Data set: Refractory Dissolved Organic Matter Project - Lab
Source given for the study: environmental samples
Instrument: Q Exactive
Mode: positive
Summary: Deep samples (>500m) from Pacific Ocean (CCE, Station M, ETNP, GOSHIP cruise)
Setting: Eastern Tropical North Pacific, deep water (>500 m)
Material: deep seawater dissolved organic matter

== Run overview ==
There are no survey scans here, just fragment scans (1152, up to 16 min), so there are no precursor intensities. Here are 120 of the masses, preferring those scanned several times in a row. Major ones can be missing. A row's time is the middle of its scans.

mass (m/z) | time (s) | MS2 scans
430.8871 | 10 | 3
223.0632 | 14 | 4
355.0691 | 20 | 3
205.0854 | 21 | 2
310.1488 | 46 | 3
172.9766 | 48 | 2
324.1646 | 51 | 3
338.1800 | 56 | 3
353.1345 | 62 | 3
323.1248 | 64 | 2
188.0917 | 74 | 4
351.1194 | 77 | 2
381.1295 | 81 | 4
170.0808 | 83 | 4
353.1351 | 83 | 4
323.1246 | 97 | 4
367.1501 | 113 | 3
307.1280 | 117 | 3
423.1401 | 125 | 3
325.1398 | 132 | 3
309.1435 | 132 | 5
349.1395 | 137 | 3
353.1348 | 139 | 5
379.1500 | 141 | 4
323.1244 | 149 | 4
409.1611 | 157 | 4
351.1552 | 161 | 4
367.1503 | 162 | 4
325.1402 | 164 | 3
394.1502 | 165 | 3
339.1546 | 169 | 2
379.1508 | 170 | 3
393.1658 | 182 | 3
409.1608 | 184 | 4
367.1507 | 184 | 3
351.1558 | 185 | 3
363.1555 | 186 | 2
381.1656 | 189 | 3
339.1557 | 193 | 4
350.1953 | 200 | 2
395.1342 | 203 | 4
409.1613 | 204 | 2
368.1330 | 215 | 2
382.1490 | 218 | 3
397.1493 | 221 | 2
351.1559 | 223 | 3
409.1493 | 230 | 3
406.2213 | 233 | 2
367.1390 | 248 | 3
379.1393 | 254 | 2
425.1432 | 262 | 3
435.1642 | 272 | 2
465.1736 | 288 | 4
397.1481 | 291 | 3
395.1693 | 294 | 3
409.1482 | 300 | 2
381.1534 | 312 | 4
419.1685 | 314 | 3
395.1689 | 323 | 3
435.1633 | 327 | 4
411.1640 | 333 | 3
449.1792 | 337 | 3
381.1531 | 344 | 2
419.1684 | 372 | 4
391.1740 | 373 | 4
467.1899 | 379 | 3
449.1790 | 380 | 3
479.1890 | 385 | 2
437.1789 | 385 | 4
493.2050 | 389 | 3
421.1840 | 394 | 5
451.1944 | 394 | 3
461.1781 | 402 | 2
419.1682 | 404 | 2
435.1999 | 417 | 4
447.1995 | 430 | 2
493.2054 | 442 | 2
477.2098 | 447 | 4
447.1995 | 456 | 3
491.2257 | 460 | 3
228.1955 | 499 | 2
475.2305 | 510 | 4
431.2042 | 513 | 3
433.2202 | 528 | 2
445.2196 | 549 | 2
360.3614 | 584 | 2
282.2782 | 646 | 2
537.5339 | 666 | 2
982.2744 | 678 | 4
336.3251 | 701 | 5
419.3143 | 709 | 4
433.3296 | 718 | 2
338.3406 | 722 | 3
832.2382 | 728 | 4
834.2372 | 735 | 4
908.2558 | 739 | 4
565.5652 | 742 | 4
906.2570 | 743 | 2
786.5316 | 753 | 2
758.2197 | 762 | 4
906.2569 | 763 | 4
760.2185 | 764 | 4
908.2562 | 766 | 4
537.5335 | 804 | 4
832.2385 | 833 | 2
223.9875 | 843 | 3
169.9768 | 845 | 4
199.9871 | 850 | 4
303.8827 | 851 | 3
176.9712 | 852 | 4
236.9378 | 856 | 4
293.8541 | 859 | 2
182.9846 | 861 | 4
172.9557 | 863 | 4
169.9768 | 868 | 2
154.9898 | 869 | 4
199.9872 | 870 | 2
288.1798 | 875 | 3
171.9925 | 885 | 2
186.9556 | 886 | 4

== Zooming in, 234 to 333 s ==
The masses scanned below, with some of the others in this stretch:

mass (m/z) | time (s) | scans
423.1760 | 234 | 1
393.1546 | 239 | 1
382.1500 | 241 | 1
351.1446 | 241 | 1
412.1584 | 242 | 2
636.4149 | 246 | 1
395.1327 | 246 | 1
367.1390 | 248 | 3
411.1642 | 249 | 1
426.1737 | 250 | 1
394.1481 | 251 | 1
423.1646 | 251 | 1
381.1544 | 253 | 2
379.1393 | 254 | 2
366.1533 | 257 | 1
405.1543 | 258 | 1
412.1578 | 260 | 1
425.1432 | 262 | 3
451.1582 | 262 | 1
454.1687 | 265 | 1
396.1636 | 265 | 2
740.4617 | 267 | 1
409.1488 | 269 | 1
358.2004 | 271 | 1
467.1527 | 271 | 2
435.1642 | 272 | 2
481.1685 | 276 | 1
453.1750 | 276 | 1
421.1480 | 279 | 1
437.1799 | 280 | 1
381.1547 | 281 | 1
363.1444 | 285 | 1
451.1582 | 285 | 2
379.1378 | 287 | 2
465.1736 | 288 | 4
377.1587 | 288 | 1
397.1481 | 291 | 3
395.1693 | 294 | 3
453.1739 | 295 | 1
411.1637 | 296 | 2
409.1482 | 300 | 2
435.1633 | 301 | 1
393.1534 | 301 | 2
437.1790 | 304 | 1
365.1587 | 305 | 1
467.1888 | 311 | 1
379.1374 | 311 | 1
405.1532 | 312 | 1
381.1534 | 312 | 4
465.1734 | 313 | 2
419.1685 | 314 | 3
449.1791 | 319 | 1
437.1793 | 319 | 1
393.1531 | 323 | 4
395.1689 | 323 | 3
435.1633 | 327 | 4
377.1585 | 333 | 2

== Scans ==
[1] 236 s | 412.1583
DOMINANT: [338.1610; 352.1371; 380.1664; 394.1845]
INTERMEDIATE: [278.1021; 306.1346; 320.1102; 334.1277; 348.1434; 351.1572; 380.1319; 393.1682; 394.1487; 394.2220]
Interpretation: Tentative composition C19H26NO9+. Another ion of the same compound would help confirm this.

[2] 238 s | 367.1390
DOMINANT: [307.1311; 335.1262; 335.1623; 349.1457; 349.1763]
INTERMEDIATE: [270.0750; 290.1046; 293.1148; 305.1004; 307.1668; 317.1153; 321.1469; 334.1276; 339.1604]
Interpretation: Tentative composition C18H23O8+. This scan alone may not settle the call.

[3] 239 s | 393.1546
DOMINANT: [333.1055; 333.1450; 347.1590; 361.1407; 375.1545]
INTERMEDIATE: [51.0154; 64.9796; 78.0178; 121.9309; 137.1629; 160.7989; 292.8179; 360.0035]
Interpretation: Tentative composition C20H25O8+. This scan alone may not settle the call.

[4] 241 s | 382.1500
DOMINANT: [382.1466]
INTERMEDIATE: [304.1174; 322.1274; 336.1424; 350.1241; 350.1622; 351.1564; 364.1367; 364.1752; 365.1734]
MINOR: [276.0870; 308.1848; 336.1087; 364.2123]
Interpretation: Mass differences fit CH4O to 350.1241, C2H4O2 to 322.1274.

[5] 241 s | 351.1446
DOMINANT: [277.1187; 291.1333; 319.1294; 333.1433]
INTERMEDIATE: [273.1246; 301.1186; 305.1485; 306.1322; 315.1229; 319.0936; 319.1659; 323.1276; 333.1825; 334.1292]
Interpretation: Tentative composition C18H23O7+. This scan alone may not settle the call.

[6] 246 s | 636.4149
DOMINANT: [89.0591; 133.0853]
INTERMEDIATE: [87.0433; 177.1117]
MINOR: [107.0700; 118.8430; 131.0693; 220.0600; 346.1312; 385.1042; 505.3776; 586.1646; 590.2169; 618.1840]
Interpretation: C28H62NO14+; most likely C28H58O14 as [M+NH4]+. No structure assigned. (p = 0.90). Class: Organooxygen compounds.
Assigned peaks:
  87.0433: C4H7O2+
  89.0591: C4H9O2+
  107.0700: C4H11O3+
  131.0693: C6H11O3+
  133.0853: C6H13O3+
  177.1117: C8H17O4+
  220.0600: C11H10NO4+
Ranked candidates for C28H58O14 [M+NH4]+:
  0.19 CCOCCOCCOCCOCCOCCOCCOCCOCCOCCOCCOCCOCCOCCO
  0.13 OCCOCCOCCOCCOCCOCCOCCCCOCCOCCOCCOCCOCCOCCO (in silico)
  0.68 not listed

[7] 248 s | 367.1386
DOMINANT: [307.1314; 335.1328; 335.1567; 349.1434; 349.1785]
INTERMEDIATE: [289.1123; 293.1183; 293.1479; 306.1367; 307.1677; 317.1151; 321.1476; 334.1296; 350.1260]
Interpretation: The ion is C18H23O8+. This scan alone may not settle the call.

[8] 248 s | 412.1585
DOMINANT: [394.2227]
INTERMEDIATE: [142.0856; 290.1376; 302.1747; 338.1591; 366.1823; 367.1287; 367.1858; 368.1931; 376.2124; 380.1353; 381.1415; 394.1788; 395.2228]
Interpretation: Small ions: 142.0856 C7H12NO2+.

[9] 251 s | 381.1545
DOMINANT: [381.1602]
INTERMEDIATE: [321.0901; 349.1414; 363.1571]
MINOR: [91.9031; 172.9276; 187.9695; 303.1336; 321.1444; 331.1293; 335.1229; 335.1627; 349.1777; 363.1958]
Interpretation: Tentative composition C19H25O8+. This scan alone may not settle the call.

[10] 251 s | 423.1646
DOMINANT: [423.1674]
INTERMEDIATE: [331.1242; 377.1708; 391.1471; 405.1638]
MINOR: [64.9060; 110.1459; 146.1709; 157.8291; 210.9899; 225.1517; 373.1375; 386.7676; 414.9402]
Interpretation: Tentative composition C21H27O9+. This scan alone may not settle the call.

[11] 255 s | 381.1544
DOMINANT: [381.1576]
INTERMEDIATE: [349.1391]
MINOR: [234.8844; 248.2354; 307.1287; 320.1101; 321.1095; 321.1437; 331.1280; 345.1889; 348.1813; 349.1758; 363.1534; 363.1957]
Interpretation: Tentative composition C19H25O8+. This scan alone may not settle the call.

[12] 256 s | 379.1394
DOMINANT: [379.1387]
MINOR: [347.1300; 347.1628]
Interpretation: Tentative composition C19H23O8+. This scan alone may not settle the call.

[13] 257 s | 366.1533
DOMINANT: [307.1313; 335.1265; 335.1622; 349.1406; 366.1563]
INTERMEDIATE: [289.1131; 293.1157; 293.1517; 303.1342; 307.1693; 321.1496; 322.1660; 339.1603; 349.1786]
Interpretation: Probably not a sample metabolite as such: calcium adduct ion, CaC15H29NO5Na+. (p = 0.69)

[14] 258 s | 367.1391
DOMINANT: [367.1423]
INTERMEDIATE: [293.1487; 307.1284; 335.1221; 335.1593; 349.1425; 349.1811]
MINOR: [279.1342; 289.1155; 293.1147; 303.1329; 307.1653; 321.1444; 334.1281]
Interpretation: Reads as metal adduct ion. (p = 0.51)

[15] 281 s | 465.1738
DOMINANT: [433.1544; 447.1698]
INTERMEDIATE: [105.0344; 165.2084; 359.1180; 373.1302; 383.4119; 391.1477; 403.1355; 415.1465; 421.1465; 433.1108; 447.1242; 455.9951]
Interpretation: Tentative composition C23H29O10+. This scan alone may not settle the call.

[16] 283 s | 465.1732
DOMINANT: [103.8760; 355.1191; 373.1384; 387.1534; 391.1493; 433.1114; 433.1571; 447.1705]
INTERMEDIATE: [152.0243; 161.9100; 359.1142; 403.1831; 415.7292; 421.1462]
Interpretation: Tentative composition C23H29O10+. This scan alone may not settle the call.

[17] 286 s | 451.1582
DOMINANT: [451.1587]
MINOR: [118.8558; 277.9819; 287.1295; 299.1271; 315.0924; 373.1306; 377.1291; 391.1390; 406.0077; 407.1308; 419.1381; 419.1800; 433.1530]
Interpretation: The ion is C22H27O10+. This scan alone may not settle the call.

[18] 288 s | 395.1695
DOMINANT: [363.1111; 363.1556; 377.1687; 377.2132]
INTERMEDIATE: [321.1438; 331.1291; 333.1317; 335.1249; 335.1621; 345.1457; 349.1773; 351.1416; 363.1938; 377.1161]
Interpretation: The ion is C20H27O8+. This scan alone may not settle the call.

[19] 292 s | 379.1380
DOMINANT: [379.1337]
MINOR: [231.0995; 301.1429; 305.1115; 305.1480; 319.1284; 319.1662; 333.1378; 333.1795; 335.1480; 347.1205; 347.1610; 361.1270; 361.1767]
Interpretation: Mass differences fit H2O to 361.1270, CO2 to 335.1480.

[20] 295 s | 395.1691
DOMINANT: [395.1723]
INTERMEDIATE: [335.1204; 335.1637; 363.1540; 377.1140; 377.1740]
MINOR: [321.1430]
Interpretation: Tentative composition C20H27O8+. This scan alone may not settle the call.

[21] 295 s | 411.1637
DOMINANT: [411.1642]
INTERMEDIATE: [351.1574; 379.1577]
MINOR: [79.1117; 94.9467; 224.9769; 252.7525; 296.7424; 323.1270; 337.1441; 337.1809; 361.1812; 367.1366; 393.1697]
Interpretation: The ion is C20H27O9+. This scan alone may not settle the call.

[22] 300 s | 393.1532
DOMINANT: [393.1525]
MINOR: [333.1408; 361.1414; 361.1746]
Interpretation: Tentative composition C20H25O8+. This scan alone may not settle the call.

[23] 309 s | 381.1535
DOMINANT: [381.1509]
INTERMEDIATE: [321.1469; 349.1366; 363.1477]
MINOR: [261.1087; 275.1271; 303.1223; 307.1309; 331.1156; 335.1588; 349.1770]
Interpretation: The ion is C19H25O8+. This scan alone may not settle the call.

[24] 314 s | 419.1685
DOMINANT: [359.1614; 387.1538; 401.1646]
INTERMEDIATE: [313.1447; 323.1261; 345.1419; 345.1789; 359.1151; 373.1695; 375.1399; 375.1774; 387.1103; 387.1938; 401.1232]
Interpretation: Mass differences fit CO2 to 375.1774.

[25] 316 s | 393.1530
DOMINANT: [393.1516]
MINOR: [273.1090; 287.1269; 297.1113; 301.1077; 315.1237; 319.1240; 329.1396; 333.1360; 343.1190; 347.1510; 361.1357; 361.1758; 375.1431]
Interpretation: The ion is C20H25O8+. This scan alone may not settle the call.

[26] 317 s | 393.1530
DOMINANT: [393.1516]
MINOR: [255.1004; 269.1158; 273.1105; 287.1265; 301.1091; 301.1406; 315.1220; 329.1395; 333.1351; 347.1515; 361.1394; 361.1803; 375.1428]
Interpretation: C20H25O8+; most likely C20H24O8 as [M+H]+. No structure assigned.

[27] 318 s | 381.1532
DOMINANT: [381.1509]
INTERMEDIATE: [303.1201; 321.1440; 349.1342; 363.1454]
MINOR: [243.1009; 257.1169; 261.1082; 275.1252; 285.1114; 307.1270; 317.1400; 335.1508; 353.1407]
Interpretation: C19H25O8+; most likely C19H24O8 as [M+H]+. No structure assigned.

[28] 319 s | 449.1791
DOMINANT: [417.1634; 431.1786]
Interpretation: Tentative composition C23H29O9+. This scan alone may not settle the call.

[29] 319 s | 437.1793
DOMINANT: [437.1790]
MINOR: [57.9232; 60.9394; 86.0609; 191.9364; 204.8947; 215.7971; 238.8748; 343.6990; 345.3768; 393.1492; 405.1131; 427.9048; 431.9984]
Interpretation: The ion is C22H29O9+. This scan alone may not settle the call.

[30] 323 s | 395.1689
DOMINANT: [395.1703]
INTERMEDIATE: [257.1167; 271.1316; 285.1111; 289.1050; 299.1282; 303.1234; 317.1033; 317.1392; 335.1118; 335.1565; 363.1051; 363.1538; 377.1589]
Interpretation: The ion is C20H27O8+. This scan alone may not settle the call.

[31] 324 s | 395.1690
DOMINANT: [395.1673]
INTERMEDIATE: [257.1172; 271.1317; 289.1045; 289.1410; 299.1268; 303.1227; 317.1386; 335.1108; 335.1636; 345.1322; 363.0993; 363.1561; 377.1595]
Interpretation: C20H27O8+; most likely C20H26O8 as [M+H]+. No structure assigned. (p = 0.94).
Assigned peaks:
  257.1172: C16H17O3+
  271.1317: C17H19O3+
  299.1268: C18H19O4+
  303.1227: C17H19O5+ (loss of C3H8O3)
  335.1108: C17H19O7+ (loss of C3H8O)
  345.1322: C19H21O6+
  377.1595: C20H25O7+ (loss of H2O)
  395.1673: C20H27O8+ (precursor)

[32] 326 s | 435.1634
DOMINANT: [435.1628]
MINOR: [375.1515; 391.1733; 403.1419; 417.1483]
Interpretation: Tentative composition C22H27O9+. This scan alone may not settle the call.

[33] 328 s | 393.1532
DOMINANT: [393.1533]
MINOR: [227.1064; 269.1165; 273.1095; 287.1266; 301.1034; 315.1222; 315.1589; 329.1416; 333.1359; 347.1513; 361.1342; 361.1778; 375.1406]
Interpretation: C20H25O8+; most likely C20H24O8 as [M+H]+. No structure assigned. (p = 0.85).
Assigned peaks:
  227.1064: C15H15O2+
  269.1165: C17H17O3+
  287.1266: C17H19O4+
  315.1222: C18H19O5+ (loss of C2H6O3)
  315.1589: C19H23O4+ (loss of CH2O4)
  393.1533: C20H25O8+ (precursor)

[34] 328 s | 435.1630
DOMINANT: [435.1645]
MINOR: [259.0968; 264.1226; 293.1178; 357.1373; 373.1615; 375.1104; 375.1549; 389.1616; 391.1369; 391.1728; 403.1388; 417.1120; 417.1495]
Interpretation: Tentative composition C22H27O9+. This scan alone may not settle the call.

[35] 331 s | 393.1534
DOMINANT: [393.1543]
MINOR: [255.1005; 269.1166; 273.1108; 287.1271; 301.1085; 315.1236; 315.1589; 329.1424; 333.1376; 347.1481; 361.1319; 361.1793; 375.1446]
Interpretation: The ion is C20H25O8+. This scan alone may not settle the call.

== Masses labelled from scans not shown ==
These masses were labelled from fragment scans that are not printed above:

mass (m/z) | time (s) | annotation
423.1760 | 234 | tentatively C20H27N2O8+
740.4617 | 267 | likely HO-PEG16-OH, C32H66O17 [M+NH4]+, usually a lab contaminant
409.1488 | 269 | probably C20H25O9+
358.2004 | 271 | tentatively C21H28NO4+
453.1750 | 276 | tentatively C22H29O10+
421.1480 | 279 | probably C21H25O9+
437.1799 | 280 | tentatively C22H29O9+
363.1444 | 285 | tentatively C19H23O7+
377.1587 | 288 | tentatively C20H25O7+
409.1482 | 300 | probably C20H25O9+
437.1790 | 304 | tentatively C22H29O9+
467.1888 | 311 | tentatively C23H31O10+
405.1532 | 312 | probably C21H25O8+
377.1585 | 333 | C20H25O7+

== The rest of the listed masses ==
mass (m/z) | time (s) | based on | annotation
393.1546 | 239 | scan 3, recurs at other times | tentatively C20H25O8+ (perhaps background, or a peak's tail)
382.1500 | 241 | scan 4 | unlabelled
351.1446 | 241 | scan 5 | tentatively C18H23O7+
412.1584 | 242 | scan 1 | tentatively C19H26NO9+
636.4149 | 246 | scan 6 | probably C28H58O14 [M+NH4]+
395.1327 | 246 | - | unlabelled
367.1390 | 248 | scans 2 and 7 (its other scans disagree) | tentatively C18H23O8+
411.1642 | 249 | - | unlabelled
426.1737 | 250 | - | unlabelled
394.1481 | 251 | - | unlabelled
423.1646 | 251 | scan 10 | tentatively C21H27O9+
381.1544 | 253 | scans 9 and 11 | tentatively C19H25O8+
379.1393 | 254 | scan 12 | tentatively C19H23O8+
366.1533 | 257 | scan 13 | probably a calcium adduct ion
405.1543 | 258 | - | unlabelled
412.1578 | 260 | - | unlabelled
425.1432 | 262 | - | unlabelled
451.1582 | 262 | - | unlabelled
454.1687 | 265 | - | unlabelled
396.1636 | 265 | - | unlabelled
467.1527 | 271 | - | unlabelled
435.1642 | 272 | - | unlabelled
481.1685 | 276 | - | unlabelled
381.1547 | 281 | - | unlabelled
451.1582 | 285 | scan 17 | probably C22H27O10+
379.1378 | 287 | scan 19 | unlabelled
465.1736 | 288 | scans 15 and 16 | tentatively C23H29O10+
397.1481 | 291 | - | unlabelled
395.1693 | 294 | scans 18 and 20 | probably C20H27O8+
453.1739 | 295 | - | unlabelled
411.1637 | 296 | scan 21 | probably C20H27O9+
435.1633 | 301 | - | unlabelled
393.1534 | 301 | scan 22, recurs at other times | tentatively C20H25O8+ (perhaps background, or a peak's tail)
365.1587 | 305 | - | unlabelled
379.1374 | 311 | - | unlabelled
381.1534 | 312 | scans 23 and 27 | probably C19H24O8 [M+H]+
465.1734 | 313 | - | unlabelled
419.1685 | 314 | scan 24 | unlabelled
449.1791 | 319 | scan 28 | tentatively C23H29O9+
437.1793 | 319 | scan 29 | probably C22H29O9+
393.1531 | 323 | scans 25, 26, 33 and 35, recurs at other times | probably C20H24O8 [M+H]+ (perhaps background, or a peak's tail)
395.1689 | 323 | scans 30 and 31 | probably C20H26O8 [M+H]+
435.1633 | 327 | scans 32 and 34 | tentatively C22H27O9+